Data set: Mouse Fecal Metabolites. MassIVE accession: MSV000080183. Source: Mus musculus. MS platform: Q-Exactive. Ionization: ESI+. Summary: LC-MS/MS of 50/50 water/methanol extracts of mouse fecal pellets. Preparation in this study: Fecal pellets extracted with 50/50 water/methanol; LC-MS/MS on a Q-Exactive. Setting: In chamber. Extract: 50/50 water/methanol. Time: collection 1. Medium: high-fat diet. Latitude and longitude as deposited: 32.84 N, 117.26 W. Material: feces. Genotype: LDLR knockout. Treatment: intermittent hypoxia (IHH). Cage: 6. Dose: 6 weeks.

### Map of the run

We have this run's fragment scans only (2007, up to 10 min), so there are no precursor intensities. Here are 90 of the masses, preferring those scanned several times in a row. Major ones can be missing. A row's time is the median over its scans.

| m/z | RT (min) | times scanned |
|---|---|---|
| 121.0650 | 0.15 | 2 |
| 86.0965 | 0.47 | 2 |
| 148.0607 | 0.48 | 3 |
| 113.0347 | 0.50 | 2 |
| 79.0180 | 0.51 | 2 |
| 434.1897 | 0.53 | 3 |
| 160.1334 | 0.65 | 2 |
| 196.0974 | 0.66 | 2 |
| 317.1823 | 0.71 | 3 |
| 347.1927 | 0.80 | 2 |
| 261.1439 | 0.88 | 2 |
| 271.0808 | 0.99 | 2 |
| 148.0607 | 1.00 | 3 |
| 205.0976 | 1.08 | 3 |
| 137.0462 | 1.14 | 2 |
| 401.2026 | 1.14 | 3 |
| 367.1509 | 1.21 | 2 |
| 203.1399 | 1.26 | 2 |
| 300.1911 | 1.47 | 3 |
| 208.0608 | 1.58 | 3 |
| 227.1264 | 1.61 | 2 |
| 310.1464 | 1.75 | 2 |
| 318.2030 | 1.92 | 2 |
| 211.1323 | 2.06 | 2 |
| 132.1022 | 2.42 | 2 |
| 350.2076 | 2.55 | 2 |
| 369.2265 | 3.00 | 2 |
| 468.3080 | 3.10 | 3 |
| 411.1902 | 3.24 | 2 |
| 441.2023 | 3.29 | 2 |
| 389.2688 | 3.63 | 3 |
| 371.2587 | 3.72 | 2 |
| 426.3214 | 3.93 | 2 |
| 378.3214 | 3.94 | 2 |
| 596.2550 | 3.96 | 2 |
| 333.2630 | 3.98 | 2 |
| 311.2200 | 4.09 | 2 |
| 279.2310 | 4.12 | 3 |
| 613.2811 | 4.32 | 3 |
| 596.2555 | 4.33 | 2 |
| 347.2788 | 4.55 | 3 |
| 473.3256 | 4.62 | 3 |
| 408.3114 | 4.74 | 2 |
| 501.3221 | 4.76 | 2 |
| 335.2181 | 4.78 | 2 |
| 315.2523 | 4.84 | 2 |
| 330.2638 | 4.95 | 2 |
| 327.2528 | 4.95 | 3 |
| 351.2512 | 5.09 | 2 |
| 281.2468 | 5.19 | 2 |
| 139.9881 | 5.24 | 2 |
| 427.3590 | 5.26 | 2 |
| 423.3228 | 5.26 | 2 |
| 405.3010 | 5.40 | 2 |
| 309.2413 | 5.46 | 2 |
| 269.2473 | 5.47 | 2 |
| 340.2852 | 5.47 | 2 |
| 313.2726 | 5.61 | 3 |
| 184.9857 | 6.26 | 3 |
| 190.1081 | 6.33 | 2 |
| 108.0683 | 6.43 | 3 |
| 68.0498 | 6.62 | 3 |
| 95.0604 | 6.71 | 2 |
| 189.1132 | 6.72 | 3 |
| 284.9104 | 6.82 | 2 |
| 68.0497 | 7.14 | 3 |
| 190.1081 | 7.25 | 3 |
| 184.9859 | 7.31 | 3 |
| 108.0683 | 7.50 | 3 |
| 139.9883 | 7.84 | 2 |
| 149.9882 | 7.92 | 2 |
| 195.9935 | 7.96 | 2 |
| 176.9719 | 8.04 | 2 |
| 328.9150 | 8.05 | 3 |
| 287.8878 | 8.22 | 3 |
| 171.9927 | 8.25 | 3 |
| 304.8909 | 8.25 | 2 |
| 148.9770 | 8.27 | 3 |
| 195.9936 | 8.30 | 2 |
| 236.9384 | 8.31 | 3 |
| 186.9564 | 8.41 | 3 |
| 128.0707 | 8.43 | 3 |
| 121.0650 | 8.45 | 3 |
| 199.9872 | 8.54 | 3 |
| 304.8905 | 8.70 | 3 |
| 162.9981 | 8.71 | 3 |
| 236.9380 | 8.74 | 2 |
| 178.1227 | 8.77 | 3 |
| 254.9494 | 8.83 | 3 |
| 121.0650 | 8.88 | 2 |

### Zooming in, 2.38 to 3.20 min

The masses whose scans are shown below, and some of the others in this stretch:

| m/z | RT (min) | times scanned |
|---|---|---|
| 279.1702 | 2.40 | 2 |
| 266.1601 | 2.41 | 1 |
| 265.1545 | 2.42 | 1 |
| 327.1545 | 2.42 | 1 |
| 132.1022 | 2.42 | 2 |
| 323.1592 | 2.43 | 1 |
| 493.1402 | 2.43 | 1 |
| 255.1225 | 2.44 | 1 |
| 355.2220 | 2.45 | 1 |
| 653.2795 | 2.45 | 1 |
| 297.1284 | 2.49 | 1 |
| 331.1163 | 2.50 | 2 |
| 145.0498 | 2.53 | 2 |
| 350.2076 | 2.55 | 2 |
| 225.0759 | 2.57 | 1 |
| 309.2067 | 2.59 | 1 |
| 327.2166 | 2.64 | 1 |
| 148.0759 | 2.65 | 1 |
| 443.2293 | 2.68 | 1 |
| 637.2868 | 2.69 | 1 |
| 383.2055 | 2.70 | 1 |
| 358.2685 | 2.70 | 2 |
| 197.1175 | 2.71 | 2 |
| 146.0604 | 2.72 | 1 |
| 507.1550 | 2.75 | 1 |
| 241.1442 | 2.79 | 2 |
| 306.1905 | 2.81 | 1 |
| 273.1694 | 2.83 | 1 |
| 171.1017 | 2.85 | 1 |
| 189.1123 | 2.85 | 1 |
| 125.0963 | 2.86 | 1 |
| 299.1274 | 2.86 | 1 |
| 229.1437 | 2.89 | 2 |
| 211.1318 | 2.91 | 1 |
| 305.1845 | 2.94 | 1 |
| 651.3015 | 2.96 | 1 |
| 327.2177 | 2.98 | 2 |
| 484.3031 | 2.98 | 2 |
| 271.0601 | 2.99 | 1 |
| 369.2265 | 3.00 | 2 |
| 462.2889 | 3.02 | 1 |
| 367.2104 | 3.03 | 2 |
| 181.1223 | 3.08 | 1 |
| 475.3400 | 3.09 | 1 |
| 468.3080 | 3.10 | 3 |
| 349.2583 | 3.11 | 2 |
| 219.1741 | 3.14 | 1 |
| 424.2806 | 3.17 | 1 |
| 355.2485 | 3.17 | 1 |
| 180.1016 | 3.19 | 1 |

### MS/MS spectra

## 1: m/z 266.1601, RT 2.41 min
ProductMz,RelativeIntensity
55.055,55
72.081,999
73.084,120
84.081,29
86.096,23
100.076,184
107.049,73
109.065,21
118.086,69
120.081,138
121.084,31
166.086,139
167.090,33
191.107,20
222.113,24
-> Tentatively Valylphenylalanine, CC(C)C(N)C(=O)NC(Cc1ccccc1)C(=O)O or a related isomer (C14H20N2O3, [M+H]+). The selected precursor is its M+1 isotope peak. Confidence 0.55.

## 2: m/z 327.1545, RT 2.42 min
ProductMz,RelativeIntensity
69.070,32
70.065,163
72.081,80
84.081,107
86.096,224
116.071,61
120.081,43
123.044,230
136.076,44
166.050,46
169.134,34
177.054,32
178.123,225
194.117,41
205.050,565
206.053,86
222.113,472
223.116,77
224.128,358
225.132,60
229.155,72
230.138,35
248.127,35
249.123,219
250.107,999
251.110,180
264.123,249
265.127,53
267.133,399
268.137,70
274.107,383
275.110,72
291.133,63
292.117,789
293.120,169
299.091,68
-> Ion formula probably C15H23N2O6+. Confidence 0.52.
Fragment ions: m/z 292.117 C15H18NO5+ loss of H2O + NH3; m/z 291.133 C15H19N2O4+ loss of 2 H2O; m/z 274.107 C15H16NO4+ loss of 2 H2O + NH3; m/z 267.133 C13H19N2O4+ loss of C2H4O2; m/z 264.123 C14H18NO4+ loss of CH5NO2; m/z 250.107 C13H16NO4+ loss of C2H7NO2; m/z 249.123 C13H17N2O3+ loss of C2H6O3; m/z 229.155 C11H21N2O3+ loss of C4H2O3; m/z 224.128 C12H18NO3+ loss of C3H5NO3; m/z 222.113 C12H16NO3+ loss of C3H7NO3; m/z 194.117 C11H16NO2+ loss of C4H7NO4; m/z 178.123 C11H16NO+ loss of C4H7NO5; m/z 166.050 C8H8NO3+ loss of C7H15NO3; m/z 136.076 C8H10NO+ loss of C7H13NO5; m/z 123.044 C7H7O2+; m/z 120.081 C8H10N+; m/z 116.071 C5H10NO2+; m/z 86.096 C5H12N+; m/z 84.081 C5H10N+; m/z 72.081 C4H10N+; m/z 70.065 C4H8N+

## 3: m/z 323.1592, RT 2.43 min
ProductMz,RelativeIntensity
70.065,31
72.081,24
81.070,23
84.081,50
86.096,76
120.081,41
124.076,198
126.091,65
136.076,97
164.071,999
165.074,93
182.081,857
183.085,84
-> Ion formula probably C16H23N2O5+. Confidence 0.51.
Fragment ions: m/z 182.081 C9H12NO3+ loss of C7H11NO2; m/z 164.071 C9H10NO2+ loss of C7H13NO3; m/z 136.076 C8H10NO+ loss of C8H13NO4; m/z 126.091 C7H12NO+ loss of C9H11NO4; m/z 124.076 C7H10NO+ loss of C9H13NO4; m/z 120.081 C8H10N+; m/z 86.096 C5H12N+; m/z 84.081 C5H10N+

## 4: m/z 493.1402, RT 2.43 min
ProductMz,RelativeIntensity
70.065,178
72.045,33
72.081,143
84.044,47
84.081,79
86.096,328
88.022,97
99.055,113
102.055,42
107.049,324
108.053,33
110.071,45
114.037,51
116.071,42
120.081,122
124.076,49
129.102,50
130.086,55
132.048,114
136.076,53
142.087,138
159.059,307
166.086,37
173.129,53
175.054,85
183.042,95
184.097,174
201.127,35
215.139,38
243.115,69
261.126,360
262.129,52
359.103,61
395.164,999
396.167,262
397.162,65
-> C19H30N2O9PS+; most likely C19H29N2O9PS as [M+H]+. No structure assigned. Confidence 0.88. Class: Carboxylic acids and derivatives.
Candidates for C19H29N2O9PS [M+H]+, with the chance of each: CC(C)(COP(=O)(O)O)C(O)C(=O)NCCC(=O)NCCSC(=O)Cc1ccc(O)cc1 (in silico): 0.19; something else: 0.81
Fragment ions: m/z 395.164 C19H27N2O5S+ loss of H3PO4; m/z 184.097 C9H14NO3+; m/z 173.129 C8H17N2O2+; m/z 159.059 C6H11N2OS+; m/z 142.087 C7H12NO2+; m/z 136.076 C8H10NO+; m/z 132.048 C5H10NOS+; m/z 130.086 C6H12NO2+; m/z 129.102 C6H13N2O+; m/z 124.076 C7H10NO+; m/z 120.081 C8H10N+; m/z 116.071 C5H10NO2+; m/z 114.037 C5H8NS+; m/z 107.049 C7H7O+; m/z 102.055 C4H8NO2+; m/z 99.055 C4H7N2O+; m/z 88.022 C3H6NS+; m/z 86.096 C5H12N+; m/z 84.081 C5H10N+; m/z 84.044 C4H6NO+; m/z 72.081 C4H10N+; m/z 70.065 C4H8N+

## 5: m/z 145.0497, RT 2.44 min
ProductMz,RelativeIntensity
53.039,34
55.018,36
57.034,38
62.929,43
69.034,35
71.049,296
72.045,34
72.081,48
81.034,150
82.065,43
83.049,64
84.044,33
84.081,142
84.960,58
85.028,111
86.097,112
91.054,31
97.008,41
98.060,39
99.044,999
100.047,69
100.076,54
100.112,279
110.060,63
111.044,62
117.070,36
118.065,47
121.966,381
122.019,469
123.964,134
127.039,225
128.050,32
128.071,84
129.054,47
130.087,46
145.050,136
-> Mass differences fit H2O to 127.039, CH2O2 to 99.044, CH2O2 + H2O to 81.034, C2H2O3 to 71.049. Fragments with one fitting formula: 85.028 C4H5O2+.

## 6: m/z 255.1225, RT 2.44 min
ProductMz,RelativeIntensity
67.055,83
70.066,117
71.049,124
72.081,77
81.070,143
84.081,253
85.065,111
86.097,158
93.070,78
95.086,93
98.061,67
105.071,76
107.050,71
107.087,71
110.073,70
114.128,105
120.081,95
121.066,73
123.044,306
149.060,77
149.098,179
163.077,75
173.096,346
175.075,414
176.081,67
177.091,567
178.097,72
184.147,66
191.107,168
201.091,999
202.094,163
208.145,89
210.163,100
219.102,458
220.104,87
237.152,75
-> Mass differences fit 2 H2O to 219.102, 3 H2O to 201.091, CH2O2 + H2O to 191.107. Fragments with one fitting formula: 120.081 C8H10N+, 107.087 C8H11+, 105.071 C8H9+, 98.061 C5H8NO+, 95.086 C7H11+, 93.070 C7H9+, 86.097 C5H12N+, 84.081 C5H10N+, 81.070 C6H9+, 72.081 C4H10N+, 70.066 C4H8N+, 67.055 C5H7+. Commonly read as 86.097 (leucine or isoleucine immonium), 84.081 (lysine or pipecolate immonium), though other structures fit.

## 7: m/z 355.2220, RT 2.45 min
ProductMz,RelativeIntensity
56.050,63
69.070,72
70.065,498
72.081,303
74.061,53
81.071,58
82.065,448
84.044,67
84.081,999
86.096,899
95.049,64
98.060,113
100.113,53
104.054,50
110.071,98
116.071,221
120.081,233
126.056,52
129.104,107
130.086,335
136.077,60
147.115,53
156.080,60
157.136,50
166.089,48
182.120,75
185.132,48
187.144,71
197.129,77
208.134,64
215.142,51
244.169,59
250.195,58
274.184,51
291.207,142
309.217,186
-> C18H31N2O5+; most likely C18H30N2O5 as [M+H]+. No structure assigned. Confidence 0.75.
Fragment ions: m/z 309.217 C17H29N2O3+ loss of CH2O2; m/z 291.207 C17H27N2O2+ loss of CH2O2 + H2O; m/z 244.169 C16H22NO+; m/z 215.142 C15H19O+; m/z 208.134 C12H18NO2+ loss of C6H13NO3; m/z 197.129 C10H17N2O2+ loss of C8H14O3; m/z 187.144 C9H19N2O2+ loss of C9H12O3; m/z 185.132 C14H17+; m/z 156.080 C11H10N+; m/z 147.115 C11H15+; m/z 130.086 C6H12NO2+; m/z 126.056 C6H8NO2+; m/z 120.081 C8H10N+; m/z 116.071 C5H10NO2+; m/z 100.113 C6H14N+; m/z 98.060 C5H8NO+; m/z 95.049 C6H7O+; m/z 86.096 C5H12N+; m/z 84.081 C5H10N+; m/z 84.044 C4H6NO+; m/z 82.065 C5H8N+; m/z 81.071 C6H9+; m/z 74.061 C3H8NO+; m/z 72.081 C4H10N+; m/z 70.065 C4H8N+; m/z 69.070 C5H9+; m/z 56.050 C3H6N+

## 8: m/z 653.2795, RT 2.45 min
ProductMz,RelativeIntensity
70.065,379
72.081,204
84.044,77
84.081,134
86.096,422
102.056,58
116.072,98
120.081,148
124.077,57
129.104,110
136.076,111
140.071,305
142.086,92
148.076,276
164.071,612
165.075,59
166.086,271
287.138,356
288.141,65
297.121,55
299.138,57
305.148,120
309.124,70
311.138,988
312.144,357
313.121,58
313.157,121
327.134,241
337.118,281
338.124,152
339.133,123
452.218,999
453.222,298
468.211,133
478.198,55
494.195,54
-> Fragments with one fitting formula: 124.077 C7H10NO+, 120.081 C8H10N+, 116.072 C5H10NO2+, 102.056 C4H8NO2+, 86.096 C5H12N+, 84.081 C5H10N+, 84.044 C4H6NO+, 72.081 C4H10N+, 70.065 C4H8N+. Commonly read as 86.096 (leucine or isoleucine immonium), 70.065 (proline immonium), though other structures fit.

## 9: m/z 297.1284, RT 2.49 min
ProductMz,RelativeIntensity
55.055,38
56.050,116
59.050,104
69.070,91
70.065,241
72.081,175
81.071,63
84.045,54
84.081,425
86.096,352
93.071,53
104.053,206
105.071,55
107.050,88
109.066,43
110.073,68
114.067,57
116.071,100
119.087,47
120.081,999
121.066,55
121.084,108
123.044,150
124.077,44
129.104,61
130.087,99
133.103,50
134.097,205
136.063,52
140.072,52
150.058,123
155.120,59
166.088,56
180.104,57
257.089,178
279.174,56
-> Ion formula probably C14H21N2O3S+. Confidence 0.53. Class: Carboxylic acids and derivatives.
Fragment ions: m/z 166.088 C6H16NO2S+ loss of C8H5NO; m/z 150.058 C5H12NO2S+ loss of C9H9NO; m/z 134.097 C9H12N+ loss of C5H9NO3S; m/z 133.103 C10H13+ loss of C4H8N2O3S; m/z 130.087 C6H12NO2+ loss of C8H9NOS; m/z 124.077 C7H10NO+ loss of C7H11NO2S; m/z 123.044 C7H7O2+ loss of C7H14N2OS; m/z 120.081 C8H10N+ loss of C6H11NO3S; m/z 119.087 C9H11+ loss of C5H10N2O3S; m/z 116.071 C5H10NO2+ loss of C9H11NOS; m/z 109.066 C7H9O+ loss of C7H12N2O2S; m/z 107.050 C7H7O+ loss of C7H14N2O2S; m/z 105.071 C8H9+ loss of C6H12N2O3S; m/z 104.053 C4H10NS+ loss of C10H11NO3; m/z 93.071 C7H9+; m/z 86.096 C5H12N+; m/z 84.081 C5H10N+; m/z 84.045 C4H6NO+; m/z 81.071 C6H9+; m/z 72.081 C4H10N+; m/z 70.065 C4H8N+; m/z 69.070 C5H9+; m/z 59.050 C3H7O+; m/z 56.050 C3H6N+

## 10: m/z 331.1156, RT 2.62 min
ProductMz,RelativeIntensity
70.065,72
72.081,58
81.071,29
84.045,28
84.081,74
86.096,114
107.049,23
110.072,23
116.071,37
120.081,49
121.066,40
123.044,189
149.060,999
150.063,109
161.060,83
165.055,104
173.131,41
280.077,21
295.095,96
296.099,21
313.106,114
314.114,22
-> Mass differences fit H2O to 313.106. Fragments with one fitting formula: 86.096 C5H12N+, 84.081 C5H10N+, 72.081 C4H10N+, 70.065 C4H8N+.

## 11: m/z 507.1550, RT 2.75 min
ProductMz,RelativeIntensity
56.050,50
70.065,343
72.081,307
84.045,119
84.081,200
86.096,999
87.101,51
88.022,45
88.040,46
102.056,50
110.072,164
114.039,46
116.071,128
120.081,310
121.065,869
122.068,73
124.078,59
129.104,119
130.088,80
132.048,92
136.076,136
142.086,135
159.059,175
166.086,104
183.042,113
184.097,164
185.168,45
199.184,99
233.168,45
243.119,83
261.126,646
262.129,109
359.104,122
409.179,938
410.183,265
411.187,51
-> C20H32N2O9PS+; most likely C20H31N2O9PS as [M+H]+. No structure assigned. Confidence 0.85.
Candidates for C20H31N2O9PS [M+H]+, with the chance of each: CC(C(=O)SCCNC(=O)CCNC(=O)C(O)C(C)(C)COP(=O)(O)O)c1ccc(O)cc1 (in silico): 0.08; CC(C)(COP(=O)(O)O)C(O)C(=O)NCCC(=O)NCCSC(=O)CCc1ccc(O)cc1 (in silico): 0.03; something else: 0.89
Fragment ions: m/z 409.179 C20H29N2O5S+ loss of H3PO4; m/z 184.097 C9H14NO3+; m/z 166.086 C9H12NO2+; m/z 159.059 C6H11N2OS+; m/z 142.086 C7H12NO2+; m/z 136.076 C8H10NO+; m/z 132.048 C5H10NOS+; m/z 121.065 C8H9O+; m/z 120.081 C8H10N+; m/z 116.071 C5H10NO2+; m/z 114.039 C5H8NS+; m/z 102.056 C4H8NO2+; m/z 88.040 C3H6NO2+; m/z 88.022 C3H6NS+; m/z 86.096 C5H12N+; m/z 84.081 C5H10N+; m/z 84.045 C4H6NO+; m/z 72.081 C4H10N+; m/z 70.065 C4H8N+; m/z 56.050 C3H6N+

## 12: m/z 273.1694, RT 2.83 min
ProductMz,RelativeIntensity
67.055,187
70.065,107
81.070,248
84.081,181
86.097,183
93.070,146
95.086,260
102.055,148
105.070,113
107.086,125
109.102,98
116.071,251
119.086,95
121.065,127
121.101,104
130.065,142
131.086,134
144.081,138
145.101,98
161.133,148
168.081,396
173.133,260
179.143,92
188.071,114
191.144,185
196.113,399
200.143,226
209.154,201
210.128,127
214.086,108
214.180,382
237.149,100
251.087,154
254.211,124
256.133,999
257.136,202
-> Mass differences fit CH2O2 + H2O to 209.154. Fragments with one fitting formula: 161.133 C12H17+, 145.101 C11H13+, 144.081 C10H10N+, 131.086 C10H11+, 130.065 C9H8N+, 119.086 C9H11+, 109.102 C8H13+, 107.086 C8H11+, 105.070 C8H9+, 95.086 C7H11+, 93.070 C7H9+, 86.097 C5H12N+, 84.081 C5H10N+, 81.070 C6H9+, 70.065 C4H8N+, 67.055 C5H7+. Commonly read as 86.097 (leucine or isoleucine immonium), 84.081 (lysine or pipecolate immonium), though other structures fit. Formula candidates: C15H21N4O+ 0.12.

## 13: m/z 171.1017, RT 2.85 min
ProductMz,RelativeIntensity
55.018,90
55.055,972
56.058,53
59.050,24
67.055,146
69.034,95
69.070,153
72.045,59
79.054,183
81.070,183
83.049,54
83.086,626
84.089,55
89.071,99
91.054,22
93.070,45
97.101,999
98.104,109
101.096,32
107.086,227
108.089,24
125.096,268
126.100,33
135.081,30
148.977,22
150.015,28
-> The ion is C9H15O3+. Confidence 1.00. Class: Lactones.
Fragment ions: m/z 125.096 C8H13O+ loss of CH2O2; m/z 107.086 C8H11+ loss of CH2O2 + H2O; m/z 97.101 C7H13+ loss of C2H2O3; m/z 93.070 C7H9+ loss of C2H6O3; m/z 83.086 C6H11+ loss of C3H4O3; m/z 83.049 C5H7O+ loss of C4H8O2; m/z 81.070 C6H9+ loss of C3H6O3; m/z 79.054 C6H7+ loss of C3H8O3; m/z 69.070 C5H9+ loss of C4H6O3; m/z 69.034 C4H5O+ loss of C5H10O2; m/z 67.055 C5H7+ loss of C4H8O3; m/z 55.055 C4H7+ loss of C5H8O3; m/z 55.018 C3H3O+ loss of C6H12O2

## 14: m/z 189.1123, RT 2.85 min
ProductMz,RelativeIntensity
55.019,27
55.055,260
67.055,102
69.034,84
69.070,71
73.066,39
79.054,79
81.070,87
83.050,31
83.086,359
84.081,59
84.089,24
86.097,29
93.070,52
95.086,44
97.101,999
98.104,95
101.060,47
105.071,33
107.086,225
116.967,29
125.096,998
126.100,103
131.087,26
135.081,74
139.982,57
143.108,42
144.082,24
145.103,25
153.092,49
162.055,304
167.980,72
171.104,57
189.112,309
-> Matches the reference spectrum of Azelaic acid. Formula C9H16O4, ion [M+H]+, structure O=C(O)CCCCCCCC(=O)O. Compound class: Lipids and lipid-like molecules > Fatty Acyls.
Fragment ions: m/z 189.112 C9H17O4+ (precursor); m/z 153.092 C9H13O2+ loss of 2 H2O; m/z 135.081 C9H11O+ loss of 3 H2O; m/z 125.096 C8H13O+ loss of CH2O2 + H2O; m/z 107.086 C8H11+; m/z 97.101 C7H13+ loss of C2H4O4; m/z 93.070 C7H9+; m/z 83.086 C6H11+ loss of C3H6O4; m/z 83.050 C5H7O+ loss of C4H10O3; m/z 81.070 C6H9+ loss of C3H8O4; m/z 79.054 C6H7+; m/z 69.070 C5H9+ loss of C4H8O4; m/z 69.034 C4H5O+ loss of C5H12O3; m/z 67.055 C5H7+ loss of C4H10O4; m/z 55.055 C4H7+ loss of C5H10O4; m/z 55.019 C3H3O+ loss of C6H14O3

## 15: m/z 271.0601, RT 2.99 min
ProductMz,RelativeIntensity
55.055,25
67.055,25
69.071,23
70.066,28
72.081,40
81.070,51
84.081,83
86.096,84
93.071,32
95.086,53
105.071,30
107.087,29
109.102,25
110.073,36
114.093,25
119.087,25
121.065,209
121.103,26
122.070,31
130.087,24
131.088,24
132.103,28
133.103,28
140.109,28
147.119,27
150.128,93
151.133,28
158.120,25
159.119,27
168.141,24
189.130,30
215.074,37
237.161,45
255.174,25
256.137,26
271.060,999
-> Fragments with one fitting formula: 132.103 C6H14NO2+, 130.087 C6H12NO2+, 114.093 C6H12NO+, 93.071 C7H9+, 86.096 C5H12N+, 84.081 C5H10N+, 81.070 C6H9+, 72.081 C4H10N+, 70.066 C4H8N+, 69.071 C5H9+, 67.055 C5H7+, 55.055 C4H7+. Commonly read as 86.096 (leucine or isoleucine immonium), 84.081 (lysine or pipecolate immonium), though other structures fit.

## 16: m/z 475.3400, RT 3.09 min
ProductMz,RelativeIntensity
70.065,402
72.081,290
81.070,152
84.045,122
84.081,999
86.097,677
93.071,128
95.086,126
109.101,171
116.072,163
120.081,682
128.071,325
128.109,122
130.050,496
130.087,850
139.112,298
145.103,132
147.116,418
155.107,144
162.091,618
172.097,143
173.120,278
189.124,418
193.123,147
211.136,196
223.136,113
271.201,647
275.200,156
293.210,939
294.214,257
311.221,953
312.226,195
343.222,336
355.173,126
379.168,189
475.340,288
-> Fragments with one fitting formula: 130.050 C5H8NO3+, 120.081 C8H10N+, 109.101 C8H13+, 95.086 C7H11+, 93.071 C7H9+, 86.097 C5H12N+, 84.081 C5H10N+, 84.045 C4H6NO+, 81.070 C6H9+, 72.081 C4H10N+, 70.065 C4H8N+. Commonly read as 120.081 (phenylalanine immonium), 86.097 (leucine or isoleucine immonium), 84.081 (lysine or pipecolate immonium), though other structures fit.

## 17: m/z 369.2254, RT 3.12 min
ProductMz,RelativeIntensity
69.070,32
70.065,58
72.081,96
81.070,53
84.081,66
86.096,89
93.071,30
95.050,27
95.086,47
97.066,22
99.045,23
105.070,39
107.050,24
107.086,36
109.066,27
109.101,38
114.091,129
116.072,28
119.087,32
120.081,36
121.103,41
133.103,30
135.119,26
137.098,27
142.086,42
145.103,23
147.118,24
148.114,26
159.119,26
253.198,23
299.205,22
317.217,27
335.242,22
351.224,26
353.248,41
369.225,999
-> Fragments with one fitting formula: 120.081 C8H10N+, 116.072 C5H10NO2+, 109.101 C8H13+, 109.066 C7H9O+, 107.086 C8H11+, 107.050 C7H7O+, 105.070 C8H9+, 99.045 C5H7O2+, 95.086 C7H11+, 93.071 C7H9+, 86.096 C5H12N+, 84.081 C5H10N+, 81.070 C6H9+, 72.081 C4H10N+, 70.065 C4H8N+, 69.070 C5H9+. Commonly read as 120.081 (phenylalanine immonium), 86.096 (leucine or isoleucine immonium), 84.081 (lysine or pipecolate immonium), though other structures fit.

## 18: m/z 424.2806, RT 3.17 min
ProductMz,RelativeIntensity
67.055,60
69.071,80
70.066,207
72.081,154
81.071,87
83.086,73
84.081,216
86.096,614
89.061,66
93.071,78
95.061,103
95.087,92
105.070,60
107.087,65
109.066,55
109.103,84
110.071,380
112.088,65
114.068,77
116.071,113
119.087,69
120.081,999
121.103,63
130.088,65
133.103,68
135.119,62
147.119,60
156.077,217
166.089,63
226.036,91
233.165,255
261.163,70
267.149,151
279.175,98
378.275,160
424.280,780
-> Mass differences fit CH2O2 to 378.275. Formula candidates: C22H38N3O5+ 0.62. If right, neutral C22H37N3O5, [M+H]+. Assuming C22H38N3O5+: peaks explained: 378.275 C21H36N3O3+, 279.175 C20H23O+, 261.163 C20H21+, 233.165 C14H21N2O+, 156.077 C6H10N3O2+, 120.081 C8H10N+, 119.087 C9H11+, 116.071 C5H10NO2+, 110.071 C5H8N3+, 109.103 C8H13+, 109.066 C7H9O+, 107.087 C8H11+, 105.070 C8H9+, 95.087 C7H11+, 95.061 C5H7N2+, 93.071 C7H9+, 86.096 C5H12N+, 84.081 C5H10N+, 83.086 C6H11+, 81.071 C6H9+, 72.081 C4H10N+, 70.066 C4H8N+, 69.071 C5H9+, 67.055 C5H7+.

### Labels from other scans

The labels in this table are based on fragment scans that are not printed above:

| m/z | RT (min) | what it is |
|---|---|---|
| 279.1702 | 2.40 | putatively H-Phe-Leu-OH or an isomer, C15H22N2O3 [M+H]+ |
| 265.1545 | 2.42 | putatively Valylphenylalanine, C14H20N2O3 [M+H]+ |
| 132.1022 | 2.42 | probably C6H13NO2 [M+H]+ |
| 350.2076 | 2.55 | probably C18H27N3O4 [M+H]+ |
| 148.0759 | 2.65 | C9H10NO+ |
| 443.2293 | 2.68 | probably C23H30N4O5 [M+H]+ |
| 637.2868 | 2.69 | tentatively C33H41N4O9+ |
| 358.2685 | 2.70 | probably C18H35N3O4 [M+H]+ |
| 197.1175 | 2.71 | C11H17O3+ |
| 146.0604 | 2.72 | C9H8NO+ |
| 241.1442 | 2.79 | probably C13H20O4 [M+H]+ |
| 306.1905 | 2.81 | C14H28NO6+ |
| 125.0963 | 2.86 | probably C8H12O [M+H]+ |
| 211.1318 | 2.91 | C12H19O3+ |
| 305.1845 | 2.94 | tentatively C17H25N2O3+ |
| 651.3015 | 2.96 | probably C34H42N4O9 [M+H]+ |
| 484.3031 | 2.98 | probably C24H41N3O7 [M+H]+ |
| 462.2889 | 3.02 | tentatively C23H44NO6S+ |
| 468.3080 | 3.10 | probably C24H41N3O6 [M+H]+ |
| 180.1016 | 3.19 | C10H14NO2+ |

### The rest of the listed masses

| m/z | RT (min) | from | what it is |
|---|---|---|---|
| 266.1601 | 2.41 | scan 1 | perhaps an isotope peak of C14H21N2O3+ |
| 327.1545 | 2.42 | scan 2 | tentatively C15H23N2O6+ |
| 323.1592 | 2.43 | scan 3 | tentatively C16H23N2O5+ |
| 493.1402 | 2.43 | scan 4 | probably C19H29N2O9PS [M+H]+ |
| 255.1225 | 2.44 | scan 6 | unassigned |
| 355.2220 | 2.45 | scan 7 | probably C18H30N2O5 [M+H]+ |
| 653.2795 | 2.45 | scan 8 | unassigned |
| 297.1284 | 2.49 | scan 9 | tentatively C14H21N2O3S+ |
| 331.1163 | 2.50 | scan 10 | unassigned |
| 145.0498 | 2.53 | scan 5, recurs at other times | unassigned (perhaps background, or a peak's tail) |
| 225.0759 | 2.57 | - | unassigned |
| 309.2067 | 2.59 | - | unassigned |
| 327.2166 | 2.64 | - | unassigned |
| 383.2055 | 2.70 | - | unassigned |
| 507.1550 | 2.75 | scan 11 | probably C20H31N2O9PS [M+H]+ |
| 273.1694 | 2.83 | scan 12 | unassigned |
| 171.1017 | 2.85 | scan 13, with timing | probably [M+H-H2O]+ of the molecule that gives 189.1123 (putatively Azelaic acid) |
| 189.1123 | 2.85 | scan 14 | putatively Azelaic acid, C9H16O4 [M+H]+ |
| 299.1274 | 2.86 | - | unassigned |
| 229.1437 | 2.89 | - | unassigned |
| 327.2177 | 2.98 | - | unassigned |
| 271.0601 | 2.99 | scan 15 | unassigned |
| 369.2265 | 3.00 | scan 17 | unassigned |
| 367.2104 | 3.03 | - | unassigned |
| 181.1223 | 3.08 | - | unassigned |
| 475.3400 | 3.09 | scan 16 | unassigned |
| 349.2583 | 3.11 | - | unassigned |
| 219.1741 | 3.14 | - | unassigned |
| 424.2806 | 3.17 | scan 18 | unassigned |
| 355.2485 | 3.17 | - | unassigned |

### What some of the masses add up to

- At 2.85 min, 2 masses probably come from one molecule, putatively Azelaic acid (C9H16O4): 189.1123 [M+H]+ and 171.1017 [M+H-H2O]+.